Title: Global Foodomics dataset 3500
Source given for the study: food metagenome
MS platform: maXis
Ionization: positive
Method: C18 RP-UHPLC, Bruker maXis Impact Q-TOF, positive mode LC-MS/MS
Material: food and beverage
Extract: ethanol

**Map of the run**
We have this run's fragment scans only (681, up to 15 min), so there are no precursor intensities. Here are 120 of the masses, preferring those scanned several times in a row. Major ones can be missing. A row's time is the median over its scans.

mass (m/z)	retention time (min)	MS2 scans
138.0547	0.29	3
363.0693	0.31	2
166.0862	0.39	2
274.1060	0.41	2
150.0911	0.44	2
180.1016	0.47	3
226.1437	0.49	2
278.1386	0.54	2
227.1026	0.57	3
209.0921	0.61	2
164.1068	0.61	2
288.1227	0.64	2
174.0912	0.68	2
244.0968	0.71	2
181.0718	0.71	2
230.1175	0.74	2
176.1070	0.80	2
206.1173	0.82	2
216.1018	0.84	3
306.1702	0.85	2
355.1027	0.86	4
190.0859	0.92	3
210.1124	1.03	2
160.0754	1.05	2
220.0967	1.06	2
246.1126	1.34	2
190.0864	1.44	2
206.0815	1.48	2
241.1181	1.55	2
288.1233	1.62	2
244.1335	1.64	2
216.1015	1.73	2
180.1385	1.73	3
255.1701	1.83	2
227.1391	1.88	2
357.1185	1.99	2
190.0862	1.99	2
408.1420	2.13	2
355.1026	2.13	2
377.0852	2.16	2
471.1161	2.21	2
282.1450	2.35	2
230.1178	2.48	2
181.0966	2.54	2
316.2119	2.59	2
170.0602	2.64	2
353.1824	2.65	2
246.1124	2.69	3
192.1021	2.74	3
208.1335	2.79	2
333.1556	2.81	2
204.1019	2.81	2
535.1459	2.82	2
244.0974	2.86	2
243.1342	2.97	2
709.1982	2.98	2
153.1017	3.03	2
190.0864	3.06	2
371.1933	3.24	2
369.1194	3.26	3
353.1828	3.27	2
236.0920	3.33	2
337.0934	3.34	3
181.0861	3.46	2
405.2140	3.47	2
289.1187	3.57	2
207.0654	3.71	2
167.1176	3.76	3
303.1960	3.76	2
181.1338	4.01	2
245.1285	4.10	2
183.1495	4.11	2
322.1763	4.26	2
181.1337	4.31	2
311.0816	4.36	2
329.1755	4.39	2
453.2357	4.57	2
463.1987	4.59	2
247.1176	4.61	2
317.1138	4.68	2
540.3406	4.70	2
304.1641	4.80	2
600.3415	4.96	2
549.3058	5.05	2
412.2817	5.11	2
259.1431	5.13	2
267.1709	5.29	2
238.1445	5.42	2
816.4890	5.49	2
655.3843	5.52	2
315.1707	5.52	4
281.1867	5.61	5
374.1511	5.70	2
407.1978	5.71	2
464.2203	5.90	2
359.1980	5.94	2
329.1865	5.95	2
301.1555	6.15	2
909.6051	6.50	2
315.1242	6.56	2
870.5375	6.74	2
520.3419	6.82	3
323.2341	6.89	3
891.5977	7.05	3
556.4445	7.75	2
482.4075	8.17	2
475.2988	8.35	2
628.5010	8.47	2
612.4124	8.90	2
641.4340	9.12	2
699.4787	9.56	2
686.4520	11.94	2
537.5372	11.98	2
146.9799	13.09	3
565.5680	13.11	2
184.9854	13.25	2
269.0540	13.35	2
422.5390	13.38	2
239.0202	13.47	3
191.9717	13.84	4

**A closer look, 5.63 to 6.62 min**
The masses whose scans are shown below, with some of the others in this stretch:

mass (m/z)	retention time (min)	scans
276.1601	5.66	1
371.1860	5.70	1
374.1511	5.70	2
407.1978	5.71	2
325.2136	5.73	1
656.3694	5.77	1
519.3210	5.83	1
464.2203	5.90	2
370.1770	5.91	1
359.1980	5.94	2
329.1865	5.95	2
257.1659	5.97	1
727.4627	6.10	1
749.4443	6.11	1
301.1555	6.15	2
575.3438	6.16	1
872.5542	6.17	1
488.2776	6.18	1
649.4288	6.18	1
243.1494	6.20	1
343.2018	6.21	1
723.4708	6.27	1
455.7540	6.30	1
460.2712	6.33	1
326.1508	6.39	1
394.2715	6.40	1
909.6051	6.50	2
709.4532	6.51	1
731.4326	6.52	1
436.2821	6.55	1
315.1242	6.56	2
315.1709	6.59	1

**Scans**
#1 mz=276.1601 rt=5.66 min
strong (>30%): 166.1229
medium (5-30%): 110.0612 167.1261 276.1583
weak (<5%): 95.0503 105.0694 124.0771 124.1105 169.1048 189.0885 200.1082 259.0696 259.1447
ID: Tentative composition C16H22NO3+.
Fragment ions:
- m/z 276.1583 C16H22NO3+ (precursor)
- m/z 166.1229 C10H16NO+ loss of C6H6O2

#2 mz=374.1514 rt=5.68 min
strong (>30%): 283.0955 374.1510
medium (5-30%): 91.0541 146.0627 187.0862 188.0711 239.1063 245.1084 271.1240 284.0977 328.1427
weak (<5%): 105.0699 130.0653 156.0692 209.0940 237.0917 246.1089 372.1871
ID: C22H20N3O3+; most likely C22H19N3O3 as [M+H]+. No structure assigned.
Fragment ions:
- m/z 374.1510 C22H20N3O3+ (precursor)
- m/z 328.1427 C21H18N3O+ loss of CH2O2
- m/z 283.0955 C15H13N3O3+•
- m/z 271.1240 C19H15N2+ loss of C3H5NO3
- m/z 245.1084 C17H13N2+ loss of C5H7NO3
- m/z 239.1063 C16H15O2+ loss of C6H5N3O
- m/z 237.0917 C16H13O2+ loss of C6H7N3O
- m/z 188.0711 C11H10NO2+ loss of C11H10N2O
- m/z 187.0862 C11H11N2O+ loss of C11H9NO2
- m/z 130.0653 C9H8N+
- m/z 105.0699 C8H9+
- m/z 91.0541 C7H7+

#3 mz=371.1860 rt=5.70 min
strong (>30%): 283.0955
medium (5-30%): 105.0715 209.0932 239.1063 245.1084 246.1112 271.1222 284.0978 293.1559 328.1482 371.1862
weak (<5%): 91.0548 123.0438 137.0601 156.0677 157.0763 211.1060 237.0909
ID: Tentative composition C22H27O5+.
Fragment ions:
- m/z 371.1862 C22H27O5+ (precursor)
- m/z 283.0955 C17H15O4+ loss of C5H12O
- m/z 239.1063 C16H15O2+ loss of C6H12O3
- m/z 237.0909 C16H13O2+ loss of C6H14O3
- m/z 137.0601 C8H9O2+
- m/z 123.0438 C7H7O2+
- m/z 91.0548 C7H7+

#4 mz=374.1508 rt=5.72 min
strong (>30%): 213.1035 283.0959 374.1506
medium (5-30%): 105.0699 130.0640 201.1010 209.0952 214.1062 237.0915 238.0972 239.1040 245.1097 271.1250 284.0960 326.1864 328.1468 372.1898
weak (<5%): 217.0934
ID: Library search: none. Ranked ion formulas (unconfirmed): C19H21FN3O4+, score 0.37. Fragments with one fitting formula: 105.0699 C8H9+.

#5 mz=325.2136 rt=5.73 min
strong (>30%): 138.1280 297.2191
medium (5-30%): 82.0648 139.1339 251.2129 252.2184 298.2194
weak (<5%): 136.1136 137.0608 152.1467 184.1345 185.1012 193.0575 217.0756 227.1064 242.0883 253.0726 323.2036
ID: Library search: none. Formula: undetermined. Precursor loses CO to 297.2191, C2H2O3 to 251.2129. Fragments with one fitting formula: 138.1280 C9H16N+, 82.0648 C5H8N+.

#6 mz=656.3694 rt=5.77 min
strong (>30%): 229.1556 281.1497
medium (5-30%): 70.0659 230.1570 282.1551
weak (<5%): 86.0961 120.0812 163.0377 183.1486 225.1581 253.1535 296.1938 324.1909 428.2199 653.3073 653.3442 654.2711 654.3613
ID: Tentative composition C34H50N5O8+.
Fragment ions:
- m/z 281.1497 C14H21N2O4+
- m/z 253.1535 C13H21N2O3+
- m/z 229.1556 C11H21N2O3+
- m/z 70.0659 C4H8N+

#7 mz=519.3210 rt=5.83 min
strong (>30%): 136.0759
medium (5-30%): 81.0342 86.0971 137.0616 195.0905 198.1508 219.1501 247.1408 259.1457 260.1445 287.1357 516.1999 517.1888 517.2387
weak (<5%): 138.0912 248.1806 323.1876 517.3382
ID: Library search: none. Formula: undetermined. Fragments with one fitting formula: 136.0759 C8H10NO+, 86.0971 C5H12N+, 81.0342 C5H5O+.

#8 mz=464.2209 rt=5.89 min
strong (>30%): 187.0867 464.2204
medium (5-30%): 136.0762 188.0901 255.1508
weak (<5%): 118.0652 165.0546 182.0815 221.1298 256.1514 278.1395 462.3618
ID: C26H30N3O5+; most likely C26H29N3O5 as [M+H]+. No structure assigned. Likely class: Carboxylic acids and derivatives.
Fragment ions:
- m/z 464.2204 C26H30N3O5+ (precursor)
- m/z 187.0867 C11H11N2O+
- m/z 182.0815 C9H12NO3+
- m/z 165.0546 C9H9O3+
- m/z 136.0762 C8H10NO+

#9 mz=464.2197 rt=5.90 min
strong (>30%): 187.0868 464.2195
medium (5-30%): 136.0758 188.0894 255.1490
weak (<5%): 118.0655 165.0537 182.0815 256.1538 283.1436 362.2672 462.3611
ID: The ion is C26H30N3O5+. Likely class: Carboxylic acids and derivatives.
Fragment ions:
- m/z 464.2195 C26H30N3O5+ (precursor)
- m/z 255.1490 C16H19N2O+
- m/z 187.0868 C11H11N2O+
- m/z 182.0815 C9H12NO3+
- m/z 165.0537 C9H9O3+
- m/z 136.0758 C8H10NO+

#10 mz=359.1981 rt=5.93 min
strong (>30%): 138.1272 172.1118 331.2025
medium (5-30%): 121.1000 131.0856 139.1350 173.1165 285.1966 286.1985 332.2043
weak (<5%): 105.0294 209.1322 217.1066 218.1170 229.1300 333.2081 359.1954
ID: C20H27N2O4+; most likely C20H26N2O4 as [M+H]+. No structure assigned.
Fragment ions:
- m/z 359.1954 C20H27N2O4+ (precursor)
- m/z 331.2025 C19H27N2O3+ loss of CO
- m/z 285.1966 C18H25N2O+ loss of C2H2O3
- m/z 172.1118 C12H14N+ loss of C8H13NO4
- m/z 138.1272 C9H16N+
- m/z 131.0856 C10H11+

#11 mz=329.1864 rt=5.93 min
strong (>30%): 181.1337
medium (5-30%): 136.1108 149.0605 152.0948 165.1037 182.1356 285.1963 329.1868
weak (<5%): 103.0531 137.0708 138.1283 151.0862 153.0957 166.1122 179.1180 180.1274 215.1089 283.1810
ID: Tentative composition C19H25N2O3+.
Fragment ions:
- m/z 329.1868 C19H25N2O3+ (precursor)
- m/z 285.1963 C18H25N2O+ loss of CO2
- m/z 181.1337 C10H17N2O+ loss of C9H8O2
- m/z 152.0948 C8H12N2O+•
- m/z 151.0862 C8H11N2O+ loss of C11H14O2
- m/z 149.0605 C9H9O2+ loss of C10H16N2O
- m/z 137.0708 C7H9N2O+ loss of C12H16O2

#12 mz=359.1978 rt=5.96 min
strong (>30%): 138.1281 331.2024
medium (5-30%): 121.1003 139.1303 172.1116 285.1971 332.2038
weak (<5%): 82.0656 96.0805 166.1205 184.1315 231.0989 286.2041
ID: C20H27N2O4+; most likely C20H26N2O4 as [M+H]+. No structure assigned.
Fragment ions:
- m/z 331.2024 C19H27N2O3+ loss of CO
- m/z 285.1971 C18H25N2O+ loss of C2H2O3
- m/z 172.1116 C12H14N+ loss of C8H13NO4
- m/z 138.1281 C9H16N+
- m/z 121.1003 C9H13+

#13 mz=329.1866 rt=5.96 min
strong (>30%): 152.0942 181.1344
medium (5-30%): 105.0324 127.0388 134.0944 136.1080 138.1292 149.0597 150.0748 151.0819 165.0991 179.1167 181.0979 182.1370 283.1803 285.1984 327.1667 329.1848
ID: Tentative composition C19H25N2O3+.
Fragment ions:
- m/z 329.1848 C19H25N2O3+ (precursor)
- m/z 283.1803 C18H23N2O+ loss of CH2O2
- m/z 181.1344 C10H17N2O+ loss of C9H8O2
- m/z 181.0979 C9H13N2O2+ loss of C10H12O
- m/z 179.1167 C10H15N2O+ loss of C9H10O2
- m/z 152.0942 C8H12N2O+•
- m/z 149.0597 C9H9O2+ loss of C10H16N2O
- m/z 127.0388 C6H7O3+
- m/z 105.0324 C7H5O+

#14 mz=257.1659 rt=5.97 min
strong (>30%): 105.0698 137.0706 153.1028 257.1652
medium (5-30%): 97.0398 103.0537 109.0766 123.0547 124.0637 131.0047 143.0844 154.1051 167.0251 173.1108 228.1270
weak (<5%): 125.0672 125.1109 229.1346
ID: C16H21N2O+; most likely C16H20N2O as [M+H]+. No structure assigned.
Fragment ions:
- m/z 257.1652 C16H21N2O+ (precursor)
- m/z 229.1346 C14H17N2O+ loss of C2H4
- m/z 153.1028 C8H13N2O+ loss of C8H8
- m/z 137.0706 C7H9N2O+ loss of C9H12
- m/z 124.0637 C6H8N2O+•
- m/z 123.0547 C6H7N2O+ loss of C10H14
- m/z 109.0766 C6H9N2+ loss of C10H12O
- m/z 105.0698 C8H9+ loss of C8H12N2O
- m/z 103.0537 C8H7+ loss of C8H14N2O
- m/z 97.0398 C4H5N2O+ loss of C12H16

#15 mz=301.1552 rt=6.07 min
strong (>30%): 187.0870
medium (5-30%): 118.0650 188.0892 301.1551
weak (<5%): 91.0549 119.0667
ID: C17H21N2O3+; most likely C17H20N2O3 as [M+H]+. No structure assigned.
Fragment ions:
- m/z 301.1551 C17H21N2O3+ (precursor)
- m/z 187.0870 C11H11N2O+ loss of C6H10O2
- m/z 118.0650 C8H8N+ loss of C9H13NO3

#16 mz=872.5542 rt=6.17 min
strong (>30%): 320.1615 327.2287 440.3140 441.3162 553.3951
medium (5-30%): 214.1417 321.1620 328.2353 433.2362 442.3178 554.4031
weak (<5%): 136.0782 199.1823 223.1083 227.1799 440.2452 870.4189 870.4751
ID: C45H74N7O10+; most likely C45H73N7O10 as [M+H]+. No structure assigned. Likely class: Carboxylic acids and derivatives.
Fragment ions:
- m/z 227.1799 C17H23+
- m/z 223.1083 C11H15N2O3+
- m/z 214.1417 C7H16N7O+

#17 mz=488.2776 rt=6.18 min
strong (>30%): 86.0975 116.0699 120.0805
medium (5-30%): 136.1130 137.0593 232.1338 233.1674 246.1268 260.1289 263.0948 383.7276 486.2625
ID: C26H38N3O6+; most likely C26H37N3O6 as [M+H]+. No structure assigned. Likely class: Carboxylic acids and derivatives.
Fragment ions:
- m/z 260.1289 C15H18NO3+
- m/z 246.1268 C18H16N+
- m/z 232.1338 C14H18NO2+
- m/z 137.0593 C8H9O2+
- m/z 120.0805 C8H10N+
- m/z 116.0699 C5H10NO2+
Chance of each structure for C26H37N3O6 [M+H]+:
- 11% CC(C)CC(NC(=O)C(=O)Cc1ccccc1)C(=O)NC(CC(C)C)C(=O)N1CCCC1C(=O)O (in silico)
- 89% other

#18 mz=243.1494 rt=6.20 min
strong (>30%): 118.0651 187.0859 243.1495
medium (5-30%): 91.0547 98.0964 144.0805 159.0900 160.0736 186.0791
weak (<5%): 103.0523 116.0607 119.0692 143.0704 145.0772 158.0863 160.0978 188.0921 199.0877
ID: C15H19N2O+; most likely C15H18N2O as [M+H]+. No structure assigned.
Fragment ions:
- m/z 243.1495 C15H19N2O+ (precursor)
- m/z 187.0859 C11H11N2O+ loss of C4H8
- m/z 186.0791 C11H10N2O+•
- m/z 144.0805 C10H10N+ loss of C5H9NO
- m/z 118.0651 C8H8N+ loss of C7H11NO
- m/z 98.0964 C6H12N+ loss of C9H7NO
- m/z 91.0547 C7H7+ loss of C8H12N2O
Chance of each structure for C15H18N2O [M+H]+:
- 27% 5-benzylidene-3-butyl-2-methylimidazol-4-one, CCCCN1C(=O)C(=Cc2ccccc2)N=C1C
- 73% other

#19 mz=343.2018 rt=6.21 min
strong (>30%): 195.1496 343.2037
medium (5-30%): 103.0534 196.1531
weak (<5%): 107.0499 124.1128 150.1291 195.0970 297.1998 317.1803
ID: C20H27N2O3+; most likely C20H26N2O3 as [M+H]+. No structure assigned.
Fragment ions:
- m/z 343.2037 C20H27N2O3+ (precursor)
- m/z 195.1496 C11H19N2O+ loss of C9H8O2
- m/z 124.1128 C8H14N+
- m/z 107.0499 C7H7O+
- m/z 103.0534 C8H7+

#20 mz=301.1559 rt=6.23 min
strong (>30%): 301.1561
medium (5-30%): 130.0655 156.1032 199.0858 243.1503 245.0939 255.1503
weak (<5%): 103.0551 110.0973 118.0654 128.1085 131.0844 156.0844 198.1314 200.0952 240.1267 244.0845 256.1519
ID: The ion is C17H21N2O3+.
Fragment ions:
- m/z 301.1561 C17H21N2O3+ (precursor)
- m/z 255.1503 C16H19N2O+ loss of CH2O2
- m/z 244.0845 C13H12N2O3+•
- m/z 243.1503 C15H19N2O+ loss of C2H2O2
- m/z 240.1267 C15H16N2O+•
- m/z 200.0952 C12H12N2O+•
- m/z 199.0858 C12H11N2O+ loss of C5H10O2
- m/z 131.0844 C10H11+ loss of C7H10N2O3
- m/z 130.0655 C9H8N+ loss of C8H13NO3
- m/z 118.0654 C8H8N+ loss of C9H13NO3
- m/z 110.0973 C7H12N+ loss of C10H9NO3

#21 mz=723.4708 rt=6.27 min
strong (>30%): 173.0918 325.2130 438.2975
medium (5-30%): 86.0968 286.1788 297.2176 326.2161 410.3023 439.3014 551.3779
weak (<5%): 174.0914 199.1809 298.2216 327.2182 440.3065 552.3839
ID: C36H63N6O9+; most likely C36H62N6O9 as [M+H]+. No structure assigned.
Fragment ions:
- m/z 297.2176 C16H29N2O3+
- m/z 286.1788 C18H24NO2+
- m/z 173.0918 C7H13N2O3+
- m/z 86.0968 C5H12N+

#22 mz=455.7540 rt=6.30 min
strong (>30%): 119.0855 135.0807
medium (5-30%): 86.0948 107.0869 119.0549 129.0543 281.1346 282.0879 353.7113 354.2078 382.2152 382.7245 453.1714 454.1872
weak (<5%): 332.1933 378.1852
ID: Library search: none. Formula: undetermined. Fragments with one fitting formula: 135.0807 C9H11O+, 119.0855 C9H11+.

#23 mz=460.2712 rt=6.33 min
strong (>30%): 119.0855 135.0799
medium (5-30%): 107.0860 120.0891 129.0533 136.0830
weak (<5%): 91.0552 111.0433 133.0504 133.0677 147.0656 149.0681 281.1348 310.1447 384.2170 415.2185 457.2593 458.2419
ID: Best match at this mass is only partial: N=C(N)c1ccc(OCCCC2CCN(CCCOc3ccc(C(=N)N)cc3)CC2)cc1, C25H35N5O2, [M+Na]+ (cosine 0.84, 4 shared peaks). Formula: undetermined. Fragments with one fitting formula: 119.0855 C9H11+, 107.0860 C8H11+.

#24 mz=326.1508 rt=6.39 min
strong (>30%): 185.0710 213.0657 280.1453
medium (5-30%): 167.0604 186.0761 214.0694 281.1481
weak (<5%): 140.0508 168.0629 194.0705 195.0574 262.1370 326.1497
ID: C18H20N3O3+; most likely C18H19N3O3 as [M+H]+. No structure assigned.
Fragment ions:
- m/z 326.1497 C18H20N3O3+ (precursor)
- m/z 280.1453 C17H18N3O+ loss of CH2O2
- m/z 213.0657 C12H9N2O2+ loss of C6H11NO
- m/z 185.0710 C11H9N2O+ loss of C7H11NO2
- m/z 167.0604 C11H7N2+ loss of C7H13NO3
Chance of each structure for C18H19N3O3 [M+H]+:
- 12% CCC(C)C(NC(=O)c1cc2c(cn1)[nH]c1ccccc12)C(=O)O
- 9% CCC(C)C(NC(=O)c1nccc2c1[nH]c1ccccc12)C(=O)O (in silico)
- 5% CC(C)CC(NC(=O)c1cc2c(cn1)[nH]c1ccccc12)C(=O)O
- 74% other

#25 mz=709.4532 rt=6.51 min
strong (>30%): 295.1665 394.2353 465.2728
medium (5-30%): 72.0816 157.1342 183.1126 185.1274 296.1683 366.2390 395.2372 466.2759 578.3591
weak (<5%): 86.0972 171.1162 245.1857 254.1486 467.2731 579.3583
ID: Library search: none. Formula: undetermined. Fragments with one fitting formula: 157.1342 C8H17N2O+, 72.0816 C4H10N+.

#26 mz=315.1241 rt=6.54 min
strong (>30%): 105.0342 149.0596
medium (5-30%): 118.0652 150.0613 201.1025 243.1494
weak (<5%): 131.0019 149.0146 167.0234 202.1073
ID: Likely Diethylene glycol dibenzoate, O=C(OCCOCCOC(=O)c1ccccc1)c1ccccc1 (C18H18O5, [M+H]+). A better scan would help confirm this.
Fragment ions:
- m/z 149.0596 C9H9O2+ loss of C9H10O3
- m/z 105.0342 C7H5O+ benzoyl
Chance of each structure for C18H18O5 [M+H]+:
- 77% Diethylene glycol dibenzoate, O=C(OCCOCCOC(=O)c1ccccc1)c1ccccc1
- 23% other

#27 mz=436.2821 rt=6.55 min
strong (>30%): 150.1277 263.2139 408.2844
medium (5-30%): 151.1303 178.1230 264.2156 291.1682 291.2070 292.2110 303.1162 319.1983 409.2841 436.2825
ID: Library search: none. Ranked ion formulas (unconfirmed): C21H43NO6P+, score 0.33. Precursor loses CO to 408.2844. Fragments with one fitting formula: 150.1277 C10H16N+.

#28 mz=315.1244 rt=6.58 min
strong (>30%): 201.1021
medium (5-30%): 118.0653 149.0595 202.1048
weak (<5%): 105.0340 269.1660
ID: The ion is C18H19O5+. A better scan would help confirm this. Some main peaks are unassigned, so the spectrum may be mixed.

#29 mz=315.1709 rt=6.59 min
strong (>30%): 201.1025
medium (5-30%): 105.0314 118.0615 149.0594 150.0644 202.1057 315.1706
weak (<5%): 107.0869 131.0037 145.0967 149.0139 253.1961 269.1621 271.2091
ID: The ion is C18H23N2O3+.
Fragment ions:
- m/z 315.1706 C18H23N2O3+ (precursor)
- m/z 201.1025 C12H13N2O+ loss of C6H10O2
- m/z 149.0594 C9H9O2+ loss of C9H14N2O

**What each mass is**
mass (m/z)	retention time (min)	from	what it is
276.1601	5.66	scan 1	tentatively C16H22NO3+
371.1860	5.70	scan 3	tentatively C22H27O5+
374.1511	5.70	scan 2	probably C22H19N3O3 [M+H]+
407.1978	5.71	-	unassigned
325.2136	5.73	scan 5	unassigned
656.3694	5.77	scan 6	tentatively C34H50N5O8+
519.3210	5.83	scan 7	unassigned
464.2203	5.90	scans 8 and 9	probably C26H29N3O5 [M+H]+
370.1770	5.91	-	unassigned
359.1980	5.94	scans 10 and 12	probably C20H26N2O4 [M+H]+
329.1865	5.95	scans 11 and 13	tentatively C19H25N2O3+
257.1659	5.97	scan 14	probably C16H20N2O [M+H]+
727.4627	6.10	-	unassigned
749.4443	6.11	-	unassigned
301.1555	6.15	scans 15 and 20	probably C17H20N2O3 [M+H]+
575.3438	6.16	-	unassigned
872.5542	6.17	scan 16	probably C45H73N7O10 [M+H]+
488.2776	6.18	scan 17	probably C26H37N3O6 [M+H]+
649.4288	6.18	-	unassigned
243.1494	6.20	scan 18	probably C15H18N2O [M+H]+
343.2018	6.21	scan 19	probably C20H26N2O3 [M+H]+
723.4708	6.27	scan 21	probably C36H62N6O9 [M+H]+
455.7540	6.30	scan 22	unassigned
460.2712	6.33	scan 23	unassigned
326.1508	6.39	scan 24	probably C18H19N3O3 [M+H]+
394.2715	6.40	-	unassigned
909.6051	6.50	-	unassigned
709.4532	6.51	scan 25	unassigned
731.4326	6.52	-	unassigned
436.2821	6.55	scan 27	unassigned
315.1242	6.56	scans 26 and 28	likely Diethylene glycol dibenzoate, C18H18O5 [M+H]+, usually a lab contaminant
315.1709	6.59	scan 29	C18H23N2O3+